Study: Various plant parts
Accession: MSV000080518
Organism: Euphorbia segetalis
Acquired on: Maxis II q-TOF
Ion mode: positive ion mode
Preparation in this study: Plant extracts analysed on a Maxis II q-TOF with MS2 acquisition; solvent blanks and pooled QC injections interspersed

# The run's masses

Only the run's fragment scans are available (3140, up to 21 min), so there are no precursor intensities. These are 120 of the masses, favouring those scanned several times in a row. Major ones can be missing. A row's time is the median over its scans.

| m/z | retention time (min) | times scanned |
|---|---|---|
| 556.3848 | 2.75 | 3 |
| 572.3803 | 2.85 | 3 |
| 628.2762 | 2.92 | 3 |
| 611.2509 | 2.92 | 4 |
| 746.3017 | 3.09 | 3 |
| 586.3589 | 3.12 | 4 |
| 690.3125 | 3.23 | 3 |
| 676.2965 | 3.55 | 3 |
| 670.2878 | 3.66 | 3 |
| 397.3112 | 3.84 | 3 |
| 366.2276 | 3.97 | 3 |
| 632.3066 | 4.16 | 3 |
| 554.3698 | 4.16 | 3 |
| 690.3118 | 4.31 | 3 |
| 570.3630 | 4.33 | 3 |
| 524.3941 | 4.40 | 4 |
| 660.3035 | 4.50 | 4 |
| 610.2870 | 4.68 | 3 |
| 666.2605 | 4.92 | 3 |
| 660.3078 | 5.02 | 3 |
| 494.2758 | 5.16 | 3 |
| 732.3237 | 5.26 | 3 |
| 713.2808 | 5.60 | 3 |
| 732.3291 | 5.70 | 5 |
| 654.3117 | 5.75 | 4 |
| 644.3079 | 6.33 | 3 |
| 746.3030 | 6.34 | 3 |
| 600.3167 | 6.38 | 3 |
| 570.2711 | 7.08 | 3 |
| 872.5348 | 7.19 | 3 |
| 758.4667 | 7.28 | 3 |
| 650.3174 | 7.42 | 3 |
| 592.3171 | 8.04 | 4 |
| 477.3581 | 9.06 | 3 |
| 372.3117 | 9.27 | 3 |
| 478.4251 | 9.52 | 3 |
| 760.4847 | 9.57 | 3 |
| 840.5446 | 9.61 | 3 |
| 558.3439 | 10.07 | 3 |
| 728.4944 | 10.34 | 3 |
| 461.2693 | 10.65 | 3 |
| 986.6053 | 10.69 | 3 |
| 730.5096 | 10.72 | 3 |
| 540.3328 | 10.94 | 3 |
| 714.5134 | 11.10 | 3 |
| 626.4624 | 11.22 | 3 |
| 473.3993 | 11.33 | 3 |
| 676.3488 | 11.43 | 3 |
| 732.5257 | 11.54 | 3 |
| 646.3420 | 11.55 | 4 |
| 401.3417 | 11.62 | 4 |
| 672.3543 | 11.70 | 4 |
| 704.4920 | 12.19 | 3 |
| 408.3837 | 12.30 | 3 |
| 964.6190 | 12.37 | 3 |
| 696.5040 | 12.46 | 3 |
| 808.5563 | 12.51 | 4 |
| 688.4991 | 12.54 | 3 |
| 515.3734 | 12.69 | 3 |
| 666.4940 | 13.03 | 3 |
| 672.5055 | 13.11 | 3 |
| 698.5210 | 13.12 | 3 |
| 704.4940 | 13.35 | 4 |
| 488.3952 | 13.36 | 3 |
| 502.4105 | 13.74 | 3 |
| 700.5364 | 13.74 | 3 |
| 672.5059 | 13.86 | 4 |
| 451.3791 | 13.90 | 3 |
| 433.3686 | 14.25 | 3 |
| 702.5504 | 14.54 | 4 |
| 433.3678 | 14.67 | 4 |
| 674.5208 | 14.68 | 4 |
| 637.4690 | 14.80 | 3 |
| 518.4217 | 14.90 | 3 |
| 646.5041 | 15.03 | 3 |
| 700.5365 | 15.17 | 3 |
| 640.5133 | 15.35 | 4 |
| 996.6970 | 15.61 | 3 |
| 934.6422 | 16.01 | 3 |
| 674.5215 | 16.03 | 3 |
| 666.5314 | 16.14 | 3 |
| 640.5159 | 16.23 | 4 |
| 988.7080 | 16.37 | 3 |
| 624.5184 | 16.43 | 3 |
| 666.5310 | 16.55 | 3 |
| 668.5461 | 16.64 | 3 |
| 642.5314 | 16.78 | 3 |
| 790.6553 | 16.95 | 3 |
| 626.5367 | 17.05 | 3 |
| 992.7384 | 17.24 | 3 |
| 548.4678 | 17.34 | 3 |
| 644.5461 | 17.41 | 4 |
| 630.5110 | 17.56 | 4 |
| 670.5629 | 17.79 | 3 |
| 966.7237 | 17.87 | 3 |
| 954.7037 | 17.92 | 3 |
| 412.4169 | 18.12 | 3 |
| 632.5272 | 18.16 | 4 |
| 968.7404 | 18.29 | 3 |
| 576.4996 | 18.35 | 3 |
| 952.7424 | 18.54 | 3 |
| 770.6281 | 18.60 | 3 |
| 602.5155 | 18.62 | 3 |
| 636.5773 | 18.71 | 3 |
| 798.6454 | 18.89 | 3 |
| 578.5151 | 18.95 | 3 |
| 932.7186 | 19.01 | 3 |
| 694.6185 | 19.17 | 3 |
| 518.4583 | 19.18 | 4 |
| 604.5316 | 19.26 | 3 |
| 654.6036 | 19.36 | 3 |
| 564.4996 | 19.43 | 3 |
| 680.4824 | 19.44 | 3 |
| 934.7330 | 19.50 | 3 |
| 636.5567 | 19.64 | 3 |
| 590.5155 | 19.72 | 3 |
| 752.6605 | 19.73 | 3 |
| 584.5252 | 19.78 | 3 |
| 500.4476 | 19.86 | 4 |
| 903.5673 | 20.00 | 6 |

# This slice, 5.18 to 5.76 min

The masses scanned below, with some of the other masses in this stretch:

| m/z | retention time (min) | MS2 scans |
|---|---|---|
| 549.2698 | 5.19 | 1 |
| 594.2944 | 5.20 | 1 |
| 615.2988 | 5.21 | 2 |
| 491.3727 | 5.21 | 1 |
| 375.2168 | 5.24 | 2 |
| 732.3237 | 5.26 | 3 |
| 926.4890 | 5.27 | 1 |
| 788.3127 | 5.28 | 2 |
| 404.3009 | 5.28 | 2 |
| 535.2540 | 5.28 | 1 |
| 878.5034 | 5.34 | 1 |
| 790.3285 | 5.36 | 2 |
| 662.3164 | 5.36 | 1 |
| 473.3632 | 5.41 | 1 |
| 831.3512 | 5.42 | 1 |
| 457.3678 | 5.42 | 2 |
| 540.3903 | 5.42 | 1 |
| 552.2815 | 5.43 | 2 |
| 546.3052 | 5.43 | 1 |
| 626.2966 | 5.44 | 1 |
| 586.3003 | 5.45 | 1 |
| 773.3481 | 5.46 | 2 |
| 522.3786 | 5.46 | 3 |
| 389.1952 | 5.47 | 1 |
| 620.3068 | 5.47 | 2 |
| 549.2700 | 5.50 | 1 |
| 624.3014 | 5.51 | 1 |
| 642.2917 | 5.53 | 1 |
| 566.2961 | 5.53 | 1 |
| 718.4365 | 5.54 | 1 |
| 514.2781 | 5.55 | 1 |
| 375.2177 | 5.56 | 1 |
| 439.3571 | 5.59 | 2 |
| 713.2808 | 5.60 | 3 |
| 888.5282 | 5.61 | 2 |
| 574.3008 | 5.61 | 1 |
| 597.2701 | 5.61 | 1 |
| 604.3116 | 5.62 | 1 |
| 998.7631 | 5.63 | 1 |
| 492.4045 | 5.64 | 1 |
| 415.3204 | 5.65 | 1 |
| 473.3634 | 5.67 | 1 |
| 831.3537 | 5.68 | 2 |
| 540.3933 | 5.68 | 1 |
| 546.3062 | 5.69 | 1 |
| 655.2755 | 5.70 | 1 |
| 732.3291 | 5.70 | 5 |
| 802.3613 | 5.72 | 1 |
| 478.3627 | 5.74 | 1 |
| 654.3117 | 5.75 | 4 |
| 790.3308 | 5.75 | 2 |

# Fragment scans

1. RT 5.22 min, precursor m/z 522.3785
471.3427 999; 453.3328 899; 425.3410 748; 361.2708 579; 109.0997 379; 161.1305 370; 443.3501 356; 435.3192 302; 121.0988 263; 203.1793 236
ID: The ion is C30H52NO6+. This scan alone may not settle the call.

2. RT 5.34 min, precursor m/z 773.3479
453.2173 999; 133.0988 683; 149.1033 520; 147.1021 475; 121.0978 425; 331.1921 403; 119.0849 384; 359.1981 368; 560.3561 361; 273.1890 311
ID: Best ion formula, uncertain: C39H53N2O14+. This ion alone may not settle the call. (p = 0.69).
Peak assignments:
- 359.1981: C25H27O2+
- 331.1921: C23H25NO+•
- 147.1021: C7H15O3+
- 119.0849: C9H11+

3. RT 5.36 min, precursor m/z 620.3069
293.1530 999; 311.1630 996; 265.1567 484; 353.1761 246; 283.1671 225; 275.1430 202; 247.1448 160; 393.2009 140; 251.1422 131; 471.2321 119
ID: Ion C32H46NO11+, likely [M+NH4]+ of C32H42O11; structure open. (p = 0.94). Class: Prenol lipids.
Peak assignments:
- 311.1630: C20H23O3+
- 293.1530: C20H21O2+
- 275.1430: C20H19O+
- 251.1422: C18H19O+

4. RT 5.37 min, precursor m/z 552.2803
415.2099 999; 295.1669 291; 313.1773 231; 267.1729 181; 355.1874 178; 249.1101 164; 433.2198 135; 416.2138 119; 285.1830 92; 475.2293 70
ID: Ion C28H42NO10+, likely [M+NH4]+ of C28H38O10; structure open. (p = 1.00). Class: Prenol lipids.
Possible structures for C28H38O10 [M+NH4]+ (probability):
- 12% C=C1C(OC(C)=O)CC(=O)C(C)(C)C=CC(C)C(=O)C2(OC(C)=O)CC(C)C(OC(C)=O)C2C1OC(C)=O
- 8% CC(=O)OC1C(=O)C(C)=CC23OC2(CC(C)C3OC(C)=O)C(OC(C)=O)C(C)C(OC(C)=O)C2C1C2(C)C
- 80% not listed
Peak assignments:
- 475.2293: C26H35O8+ loss of C2H7NO2
- 433.2198: C24H33O7+
- 415.2099: C24H31O6+
- 285.1830: C19H25O2+
- 267.1729: C19H23O+

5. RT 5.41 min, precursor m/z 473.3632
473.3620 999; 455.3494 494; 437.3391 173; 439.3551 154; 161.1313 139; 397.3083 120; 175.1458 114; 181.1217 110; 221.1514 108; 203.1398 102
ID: The ion is C30H49O4+. (p = 0.98). Class: Prenol lipids. This scan alone may not settle the call.
Peak assignments:
- 473.3620: C30H49O4+ precursor
- 455.3494: C30H47O3+ loss of H2O
- 437.3391: C30H45O2+ loss of 2 H2O
- 397.3083: C27H41O2+ loss of C3H8O2
- 181.1217: C11H17O2+
- 161.1313: C12H17+

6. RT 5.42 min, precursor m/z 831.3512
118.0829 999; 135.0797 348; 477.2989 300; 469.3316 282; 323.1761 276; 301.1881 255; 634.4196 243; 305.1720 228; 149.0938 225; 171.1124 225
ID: By mass alone: 171.1124 C8H15N2O2+. No formula scored well. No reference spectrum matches.

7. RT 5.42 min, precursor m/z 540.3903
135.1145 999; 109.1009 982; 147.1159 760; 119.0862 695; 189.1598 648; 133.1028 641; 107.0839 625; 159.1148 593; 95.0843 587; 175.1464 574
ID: The ion is C30H54NO7+. This scan alone may not settle the call.

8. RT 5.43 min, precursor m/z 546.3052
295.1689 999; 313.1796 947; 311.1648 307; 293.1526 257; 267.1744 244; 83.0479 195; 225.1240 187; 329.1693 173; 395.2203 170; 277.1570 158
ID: Ion C30H44NO8+, likely [M+NH4]+ of C30H40O8; structure open. (p = 0.95). Class: Prenol lipids.
Peak assignments:
- 395.2203: C25H31O4+
- 313.1796: C20H25O3+
- 311.1648: C20H23O3+
- 295.1689: C20H23O2+
- 293.1526: C20H21O2+
- 277.1570: C20H21O+
- 267.1744: C19H23O+

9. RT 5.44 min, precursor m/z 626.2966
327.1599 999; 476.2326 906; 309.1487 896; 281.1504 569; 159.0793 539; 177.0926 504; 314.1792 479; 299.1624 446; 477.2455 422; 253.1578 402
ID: Best ion formula, uncertain: C34H44NO10+. (p = 0.57).
Peak assignments:
- 477.2455: C26H37O8+
- 476.2326: C33H32O3+•
- 327.1599: C20H23O4+
- 314.1792: C12H28NO8+
- 309.1487: C20H21O3+
- 299.1624: C19H23O3+
- 253.1578: C18H21O+
- 159.0793: C11H11O+

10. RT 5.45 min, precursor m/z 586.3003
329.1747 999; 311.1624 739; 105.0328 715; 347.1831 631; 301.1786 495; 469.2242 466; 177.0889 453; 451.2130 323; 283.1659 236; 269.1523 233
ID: The ion is C32H44NO9+. (p = 1.00).
Peak assignments:
- 469.2242: C30H31NO4+•
- 451.2130: C30H29NO3+•
- 347.1831: C20H27O5+
- 329.1747: C20H25O4+
- 311.1624: C20H23O3+
- 301.1786: C19H25O3+
- 269.1523: C18H21O2+
- 105.0328: C7H5O+

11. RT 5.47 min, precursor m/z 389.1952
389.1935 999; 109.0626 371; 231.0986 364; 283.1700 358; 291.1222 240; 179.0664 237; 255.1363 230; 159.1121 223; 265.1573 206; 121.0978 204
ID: No formula scored well. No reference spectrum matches.

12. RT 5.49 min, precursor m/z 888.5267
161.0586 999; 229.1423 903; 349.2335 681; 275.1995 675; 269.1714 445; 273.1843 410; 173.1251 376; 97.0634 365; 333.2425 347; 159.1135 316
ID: No formula scored well. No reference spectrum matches.

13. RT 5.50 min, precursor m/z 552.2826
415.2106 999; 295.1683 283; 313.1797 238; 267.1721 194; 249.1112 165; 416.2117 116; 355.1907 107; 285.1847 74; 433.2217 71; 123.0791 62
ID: Ion C28H42NO10+, likely [M+NH4]+ of C28H38O10; structure open. (p = 0.99).
Possible structures for C28H38O10 [M+NH4]+ (probability):
- 12% C=C1C(OC(C)=O)CC(=O)C(C)(C)C=CC(C)C(=O)C2(OC(C)=O)CC(C)C(OC(C)=O)C2C1OC(C)=O
- 8% CC(=O)OC1C(=O)C(C)=CC23OC2(CC(C)C3OC(C)=O)C(OC(C)=O)C(C)C(OC(C)=O)C2C1C2(C)C
- 80% not listed
Peak assignments:
- 433.2217: C24H33O7+
- 415.2106: C24H31O6+
- 355.1907: C22H27O4+
- 313.1797: C20H25O3+
- 295.1683: C20H23O2+
- 285.1847: C19H25O2+
- 249.1112: C14H17O4+

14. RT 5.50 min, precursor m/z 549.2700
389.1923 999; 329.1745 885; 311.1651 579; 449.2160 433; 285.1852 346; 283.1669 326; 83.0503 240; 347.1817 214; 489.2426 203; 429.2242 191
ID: Ion C29H41O10+, likely [M+H]+ of C29H40O10; structure open.

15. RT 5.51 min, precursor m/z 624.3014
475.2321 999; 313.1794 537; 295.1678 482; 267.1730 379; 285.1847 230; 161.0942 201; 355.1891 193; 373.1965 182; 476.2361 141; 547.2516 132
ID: Ion C31H46NO12+, likely [M+NH4]+ of C31H42O12; structure open. (p = 0.89). Class: Prenol lipids.
Peak assignments:
- 547.2516: C29H39O10+ loss of C2H7NO2
- 475.2321: C26H35O8+
- 355.1891: C22H27O4+
- 313.1794: C20H25O3+
- 295.1678: C20H23O2+
- 285.1847: C19H25O2+
- 267.1730: C19H23O+

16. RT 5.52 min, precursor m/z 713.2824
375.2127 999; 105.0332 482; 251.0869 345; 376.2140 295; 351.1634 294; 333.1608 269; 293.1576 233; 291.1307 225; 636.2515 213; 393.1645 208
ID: Tentative formulas, best first: C38H41N4O10+, score 0.08. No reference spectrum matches.

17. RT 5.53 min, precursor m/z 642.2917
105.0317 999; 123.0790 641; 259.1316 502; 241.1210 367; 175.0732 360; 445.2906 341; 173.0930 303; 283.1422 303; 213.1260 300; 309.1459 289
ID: Best ion formula, uncertain: C32H45NNaO11+. This ion alone may not settle the call. (p = 0.67).
Peak assignments:
- 309.1459: C18H22NaO3+
- 259.1316: C16H19O3+
- 241.1210: C16H17O2+
- 213.1260: C15H17O+
- 175.0732: C9H12NaO2+
- 173.0930: C10H14NaO+
- 105.0317: C5H6NaO+

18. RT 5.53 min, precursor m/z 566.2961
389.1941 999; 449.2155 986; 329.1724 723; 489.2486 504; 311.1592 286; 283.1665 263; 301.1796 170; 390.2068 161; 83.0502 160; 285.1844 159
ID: Appears at about the same time as scan 14, and the two masses fit one molecule, C29H40O10, as [M+H]+ there and [M+NH4]+ here. That would make the ion C29H44NO10+.
Possible structures for C29H40O10 [M+NH4]+ (probability):
- 20% Ajugamarin A 1, CC=C(C)C(=O)OC1CCC2(CO2)C2(COC(C)=O)C(OC(C)=O)CC(C)C(C)(CC(O)C3=CC(=O)OC3)C12
- 6% CC=C(C)C(=O)OC1CC2(C)OC3(COC(=O)C3)CC(OC(C)=O)C2(C)C2CCCC3(CO3)C12COC(C)=O
- 5% CC=C(C)C(=O)OC(CC1(C)C(C)CC(OC(C)=O)C2(COC(C)=O)C1C(O)CCC21CO1)C1=CC(=O)OC1
- 4% CC=C(C)C(=O)OC1CCC2(CO2)C2(COC(C)=O)C(O)CC(C)C(C)(CC(OC(C)=O)C3=CC(=O)OC3)C12
- 65% not listed
Peak assignments:
- 489.2486: C27H37O8+ loss of C2H7NO2
- 449.2155: C24H33O8+
- 389.1941: C22H29O6+
- 329.1724: C20H25O4+
- 301.1796: C19H25O3+
- 285.1844: C19H25O2+

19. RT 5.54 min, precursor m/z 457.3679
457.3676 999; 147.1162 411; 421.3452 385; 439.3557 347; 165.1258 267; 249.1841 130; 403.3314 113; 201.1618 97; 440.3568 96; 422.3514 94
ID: Ion C30H49O3+, likely [M+H]+ of C30H48O3; structure open. (p = 0.86).
Peak assignments:
- 457.3676: C30H49O3+ precursor
- 439.3557: C30H47O2+ loss of H2O
- 421.3452: C30H45O+ loss of 2 H2O
- 249.1841: C16H25O2+
- 147.1162: C11H15+

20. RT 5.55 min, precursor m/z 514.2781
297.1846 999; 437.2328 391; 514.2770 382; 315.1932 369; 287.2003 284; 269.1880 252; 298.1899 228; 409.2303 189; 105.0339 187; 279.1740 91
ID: Ion C29H40NO7+, likely [M+NH4]+ of C29H36O7; structure open. This scan alone may not settle the call. (p = 0.77).
Peak assignments:
- 514.2770: C29H40NO7+ precursor
- 437.2328: C27H33O5+ loss of C2H7NO2
- 315.1932: C20H27O3+
- 297.1846: C20H25O2+
- 287.2003: C19H27O2+
- 279.1740: C20H23O+
- 269.1880: C19H25O+
- 105.0339: C7H5O+

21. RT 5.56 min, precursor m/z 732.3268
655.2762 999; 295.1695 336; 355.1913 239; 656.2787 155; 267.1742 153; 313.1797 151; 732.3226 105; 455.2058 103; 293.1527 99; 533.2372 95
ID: The ion is C37H50NO14+. (p = 0.92).
Peak assignments:
- 732.3226: C37H50NO14+ precursor
- 655.2762: C35H43O12+ loss of C2H7NO2
- 533.2372: C28H37O10+
- 455.2058: C26H31O7+
- 355.1913: C25H25NO+•
- 313.1797: C20H25O3+
- 295.1695: C20H23O2+
- 293.1527: C20H21O2+
- 267.1742: C19H23O+

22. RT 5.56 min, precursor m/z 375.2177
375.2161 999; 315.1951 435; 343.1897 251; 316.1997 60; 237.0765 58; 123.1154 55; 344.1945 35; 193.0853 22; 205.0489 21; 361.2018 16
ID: Ion C22H31O5+, likely [M+H]+ of C22H30O5; structure open. (p = 0.97).
Peak assignments:
- 375.2161: C22H31O5+ precursor
- 343.1897: C21H27O4+ loss of CH4O
- 315.1951: C20H27O3+ loss of C2H4O2
- 205.0489: C11H9O4+
- 193.0853: C11H13O3+

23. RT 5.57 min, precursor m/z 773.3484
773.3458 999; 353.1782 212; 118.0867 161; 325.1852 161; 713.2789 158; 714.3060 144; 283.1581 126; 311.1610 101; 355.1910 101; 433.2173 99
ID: Best ion formula, uncertain: C39H53N2O14+. This ion alone may not settle the call.

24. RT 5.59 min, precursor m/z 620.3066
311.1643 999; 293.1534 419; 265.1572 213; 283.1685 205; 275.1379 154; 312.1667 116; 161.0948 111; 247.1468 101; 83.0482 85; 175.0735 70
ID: Ion C32H46NO11+, likely [M+NH4]+ of C32H42O11; structure open. (p = 0.96). Class: Prenol lipids.
Peak assignments:
- 311.1643: C20H23O3+
- 293.1534: C20H21O2+
- 283.1685: C19H23O2+
- 265.1572: C19H21O+
- 247.1468: C19H19+
- 161.0948: C11H13O+
- 83.0482: C5H7O+

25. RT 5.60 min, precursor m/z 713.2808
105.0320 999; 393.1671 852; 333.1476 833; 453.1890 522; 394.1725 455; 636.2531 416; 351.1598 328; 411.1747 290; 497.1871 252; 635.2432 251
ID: No formula scored well. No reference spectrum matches.

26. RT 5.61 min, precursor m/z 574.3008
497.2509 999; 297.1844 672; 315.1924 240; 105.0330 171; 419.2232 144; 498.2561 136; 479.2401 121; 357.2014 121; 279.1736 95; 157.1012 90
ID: Ion C31H44NO9+, likely [M+NH4]+ of C31H40O9; structure open. (p = 0.80).
Possible structures for C31H40O9 [M+NH4]+ (probability):
- 29% CC(=O)OC1CC(O)C(C)=CC2C(OC(=O)c3ccccc3)C(C)CC2(OC(C)=O)C(=O)C(C)=CC(O)C1(C)C
- 71% not listed
Peak assignments:
- 497.2509: C29H37O7+ loss of C2H7NO2
- 479.2401: C29H35O6+
- 297.1844: C20H25O2+
- 279.1736: C20H23O+
- 157.1012: C12H13+
- 105.0330: C7H5O+

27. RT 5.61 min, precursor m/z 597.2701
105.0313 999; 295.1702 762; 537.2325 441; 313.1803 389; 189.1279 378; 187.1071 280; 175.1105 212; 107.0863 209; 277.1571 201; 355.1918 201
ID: No formula scored well. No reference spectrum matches.

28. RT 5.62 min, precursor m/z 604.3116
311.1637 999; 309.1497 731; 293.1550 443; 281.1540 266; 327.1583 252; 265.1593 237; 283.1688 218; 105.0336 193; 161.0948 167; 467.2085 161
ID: The ion is C32H46NO10+. (p = 0.93).
Peak assignments:
- 327.1583: C20H23O4+
- 311.1637: C20H23O3+
- 309.1497: C23H19N+•
- 283.1688: C19H23O2+
- 281.1540: C19H21O2+
- 265.1593: C19H21O+
- 161.0948: C11H13O+
- 105.0336: C7H5O+

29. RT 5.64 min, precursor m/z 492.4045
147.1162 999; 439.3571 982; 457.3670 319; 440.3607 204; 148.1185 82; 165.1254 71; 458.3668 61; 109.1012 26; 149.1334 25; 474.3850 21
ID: Losses from the precursor: H2O + NH3 to 457.3670. Tentative formulas, best first: C30H54NO4+, score 0.84. If C30H54NO4+: assigned ions: 457.3670 C30H49O3+, 439.3571 C30H47O2+, 147.1162 C11H15+. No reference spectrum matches.

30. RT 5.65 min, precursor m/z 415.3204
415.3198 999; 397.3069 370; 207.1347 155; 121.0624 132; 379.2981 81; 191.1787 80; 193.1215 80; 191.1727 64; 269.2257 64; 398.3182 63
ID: Best ion formula, uncertain: C27H43O3+.

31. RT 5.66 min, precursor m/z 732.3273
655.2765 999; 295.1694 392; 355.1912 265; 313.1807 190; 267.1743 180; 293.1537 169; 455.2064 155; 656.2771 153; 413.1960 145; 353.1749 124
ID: [M+NH4]+ of C37H46O14; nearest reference CC(=O)OCC(=O)OC1C2C(OC(=O)c3ccccc3)C(C)CC2(O)C(OC(C)=O)C2(C)C3CC(C)(C)C(=O)C3CC1(OC(C)=O)C2OC(C)=O, or a close isomer.
Peak assignments:
- 655.2765: C35H43O12+ loss of C2H7NO2
- 355.1912: C22H27O4+
- 313.1807: C23H23N+•
- 295.1694: C20H23O2+
- 267.1743: C19H23O+

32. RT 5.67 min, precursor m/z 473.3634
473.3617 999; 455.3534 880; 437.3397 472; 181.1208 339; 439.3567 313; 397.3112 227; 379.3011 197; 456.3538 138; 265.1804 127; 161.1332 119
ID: The ion is C30H49O4+. This scan alone may not settle the call.

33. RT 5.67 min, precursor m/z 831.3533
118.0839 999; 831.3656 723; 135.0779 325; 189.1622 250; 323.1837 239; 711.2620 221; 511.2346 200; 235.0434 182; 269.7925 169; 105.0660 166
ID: Best ion formula, uncertain: C41H55N2O16+. This ion alone may not settle the call. (p = 0.81).
Peak assignments:
- 511.2346: C17H39N2O15+
- 323.1837: C18H27O5+
- 235.0434: C8H11O8+
- 105.0660: C3H9N2O2+

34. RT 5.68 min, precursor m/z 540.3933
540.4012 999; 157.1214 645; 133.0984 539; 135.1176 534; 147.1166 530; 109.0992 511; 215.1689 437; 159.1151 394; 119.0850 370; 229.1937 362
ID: By mass alone: 147.1166 C11H15+, 119.0850 C9H11+. No formula scored well. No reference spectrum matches.

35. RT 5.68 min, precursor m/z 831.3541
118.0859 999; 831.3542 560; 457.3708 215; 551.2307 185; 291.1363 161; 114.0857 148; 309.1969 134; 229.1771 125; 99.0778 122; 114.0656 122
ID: The ion is C41H55N2O16+. This ion alone may not settle the call. (p = 0.94).
Peak assignments:
- 831.3542: C41H55N2O16+ precursor
- 457.3708: C33H47N+•
- 291.1363: C20H19O2+
- 118.0859: C5H12NO2+

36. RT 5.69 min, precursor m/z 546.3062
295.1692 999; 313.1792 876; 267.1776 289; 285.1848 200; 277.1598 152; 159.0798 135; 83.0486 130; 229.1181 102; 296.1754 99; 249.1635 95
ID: Ion C30H44NO8+, likely [M+NH4]+ of C30H40O8; structure open. (p = 0.94). Class: Prenol lipids.
Peak assignments:
- 313.1792: C20H25O3+
- 295.1692: C20H23O2+
- 285.1848: C19H25O2+
- 249.1635: C19H21+
- 159.0798: C11H11O+
- 83.0486: C5H7O+

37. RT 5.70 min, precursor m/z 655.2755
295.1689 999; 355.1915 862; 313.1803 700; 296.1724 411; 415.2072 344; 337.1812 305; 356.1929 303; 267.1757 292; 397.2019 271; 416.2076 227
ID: No formula scored well. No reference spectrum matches.

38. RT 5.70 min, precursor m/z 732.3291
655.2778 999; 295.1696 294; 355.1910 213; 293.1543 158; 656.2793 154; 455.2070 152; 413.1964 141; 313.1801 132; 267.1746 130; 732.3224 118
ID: Tentative formulas, best first: C43H46N3O8+, score 0.10. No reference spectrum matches.

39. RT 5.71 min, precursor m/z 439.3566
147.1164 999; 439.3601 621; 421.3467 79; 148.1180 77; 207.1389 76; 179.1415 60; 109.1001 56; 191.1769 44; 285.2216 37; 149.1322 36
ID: Tentative formulas, best first: C30H47O2+, score 0.92. If C30H47O2+: fragment formulas: 421.3467 C30H45O+, 147.1164 C11H15+, 109.1001 C8H13+. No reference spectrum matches.

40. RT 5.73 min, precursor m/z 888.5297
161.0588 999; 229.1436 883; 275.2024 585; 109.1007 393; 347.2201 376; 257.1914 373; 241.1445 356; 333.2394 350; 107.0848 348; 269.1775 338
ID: By mass alone: 109.1007 C8H13+, 107.0848 C8H11+. No formula scored well. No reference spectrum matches.

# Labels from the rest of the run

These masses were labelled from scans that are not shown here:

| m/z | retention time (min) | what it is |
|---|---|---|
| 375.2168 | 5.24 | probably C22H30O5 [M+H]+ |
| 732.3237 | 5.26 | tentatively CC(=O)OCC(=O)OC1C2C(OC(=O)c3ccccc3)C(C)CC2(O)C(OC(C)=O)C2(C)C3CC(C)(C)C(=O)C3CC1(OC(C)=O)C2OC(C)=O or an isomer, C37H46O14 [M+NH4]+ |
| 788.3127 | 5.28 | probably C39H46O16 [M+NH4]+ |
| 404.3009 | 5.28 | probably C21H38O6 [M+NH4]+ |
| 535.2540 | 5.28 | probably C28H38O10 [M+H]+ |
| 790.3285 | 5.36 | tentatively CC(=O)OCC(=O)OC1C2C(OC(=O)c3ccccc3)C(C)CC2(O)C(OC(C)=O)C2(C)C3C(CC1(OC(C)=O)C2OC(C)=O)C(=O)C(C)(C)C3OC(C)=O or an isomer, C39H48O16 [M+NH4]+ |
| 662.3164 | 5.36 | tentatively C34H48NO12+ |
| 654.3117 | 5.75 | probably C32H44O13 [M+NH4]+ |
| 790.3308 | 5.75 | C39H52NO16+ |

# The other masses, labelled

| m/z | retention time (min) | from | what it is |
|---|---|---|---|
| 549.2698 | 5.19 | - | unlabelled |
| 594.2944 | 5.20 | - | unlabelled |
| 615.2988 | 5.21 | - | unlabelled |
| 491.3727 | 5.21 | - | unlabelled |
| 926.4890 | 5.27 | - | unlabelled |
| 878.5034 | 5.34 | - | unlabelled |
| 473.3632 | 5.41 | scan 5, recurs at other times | probably C30H49O4+ (perhaps background, or a peak's tail) |
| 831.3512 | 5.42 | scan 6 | unlabelled |
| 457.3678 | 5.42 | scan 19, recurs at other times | probably C30H48O3 [M+H]+ (perhaps background, or a peak's tail) |
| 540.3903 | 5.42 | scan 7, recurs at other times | probably C30H54NO7+ (perhaps background, or a peak's tail) |
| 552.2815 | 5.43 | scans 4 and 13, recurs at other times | probably C28H38O10 [M+NH4]+ (perhaps background, or a peak's tail) |
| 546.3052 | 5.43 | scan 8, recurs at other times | probably C30H40O8 [M+NH4]+ (perhaps background, or a peak's tail) |
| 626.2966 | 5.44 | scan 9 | tentatively C34H44NO10+ |
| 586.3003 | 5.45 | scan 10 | C32H44NO9+ |
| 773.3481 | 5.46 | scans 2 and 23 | tentatively C39H53N2O14+ |
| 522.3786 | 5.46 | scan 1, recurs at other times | probably C30H52NO6+ (perhaps background, or a peak's tail) |
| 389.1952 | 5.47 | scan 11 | unlabelled |
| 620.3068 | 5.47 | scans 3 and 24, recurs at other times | probably C32H42O11 [M+NH4]+ (perhaps background, or a peak's tail) |
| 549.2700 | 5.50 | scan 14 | probably C29H40O10 [M+H]+ |
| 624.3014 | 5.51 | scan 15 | probably C31H42O12 [M+NH4]+ |
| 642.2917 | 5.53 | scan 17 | tentatively C32H45NNaO11+ |
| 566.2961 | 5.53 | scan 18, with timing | probably [M+NH4]+ of the molecule that gives 549.2700 (C29H40O10) |
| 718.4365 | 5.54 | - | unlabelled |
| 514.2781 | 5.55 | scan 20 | probably C29H36O7 [M+NH4]+ |
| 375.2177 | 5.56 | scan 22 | probably C22H30O5 [M+H]+ |
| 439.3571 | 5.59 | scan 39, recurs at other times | unlabelled (perhaps background, or a peak's tail) |
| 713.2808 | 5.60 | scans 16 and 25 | unlabelled |
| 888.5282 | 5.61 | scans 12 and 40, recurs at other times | unlabelled (perhaps background, or a peak's tail) |
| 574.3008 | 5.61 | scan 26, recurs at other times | probably C31H40O9 [M+NH4]+ (perhaps background, or a peak's tail) |
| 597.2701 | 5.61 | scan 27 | unlabelled |
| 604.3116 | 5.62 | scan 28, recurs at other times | C32H46NO10+ (perhaps background, or a peak's tail) |
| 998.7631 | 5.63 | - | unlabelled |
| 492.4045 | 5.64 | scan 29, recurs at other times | unlabelled (perhaps background, or a peak's tail) |
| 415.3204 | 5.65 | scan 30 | tentatively C27H43O3+ |
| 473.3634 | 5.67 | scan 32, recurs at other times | probably C30H49O4+ (perhaps background, or a peak's tail) |
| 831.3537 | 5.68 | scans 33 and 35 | tentatively C41H55N2O16+ |
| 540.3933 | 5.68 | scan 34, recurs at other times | unlabelled (perhaps background, or a peak's tail) |
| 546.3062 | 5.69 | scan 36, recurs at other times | probably C30H40O8 [M+NH4]+ (perhaps background, or a peak's tail) |
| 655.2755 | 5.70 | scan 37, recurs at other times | unlabelled (perhaps background, or a peak's tail) |
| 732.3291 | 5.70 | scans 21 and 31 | tentatively CC(=O)OCC(=O)OC1C2C(OC(=O)c3ccccc3)C(C)CC2(O)C(OC(C)=O)C2(C)C3CC(C)(C)C(=O)C3CC1(OC(C)=O)C2OC(C)=O or an isomer, C37H46O14 [M+NH4]+ |
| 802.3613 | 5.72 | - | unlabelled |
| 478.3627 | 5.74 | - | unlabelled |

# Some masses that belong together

- At 5.50 min, 2 masses probably come from one molecule, C29H40O10: 549.2700 [M+H]+ and 566.2961 [M+NH4]+.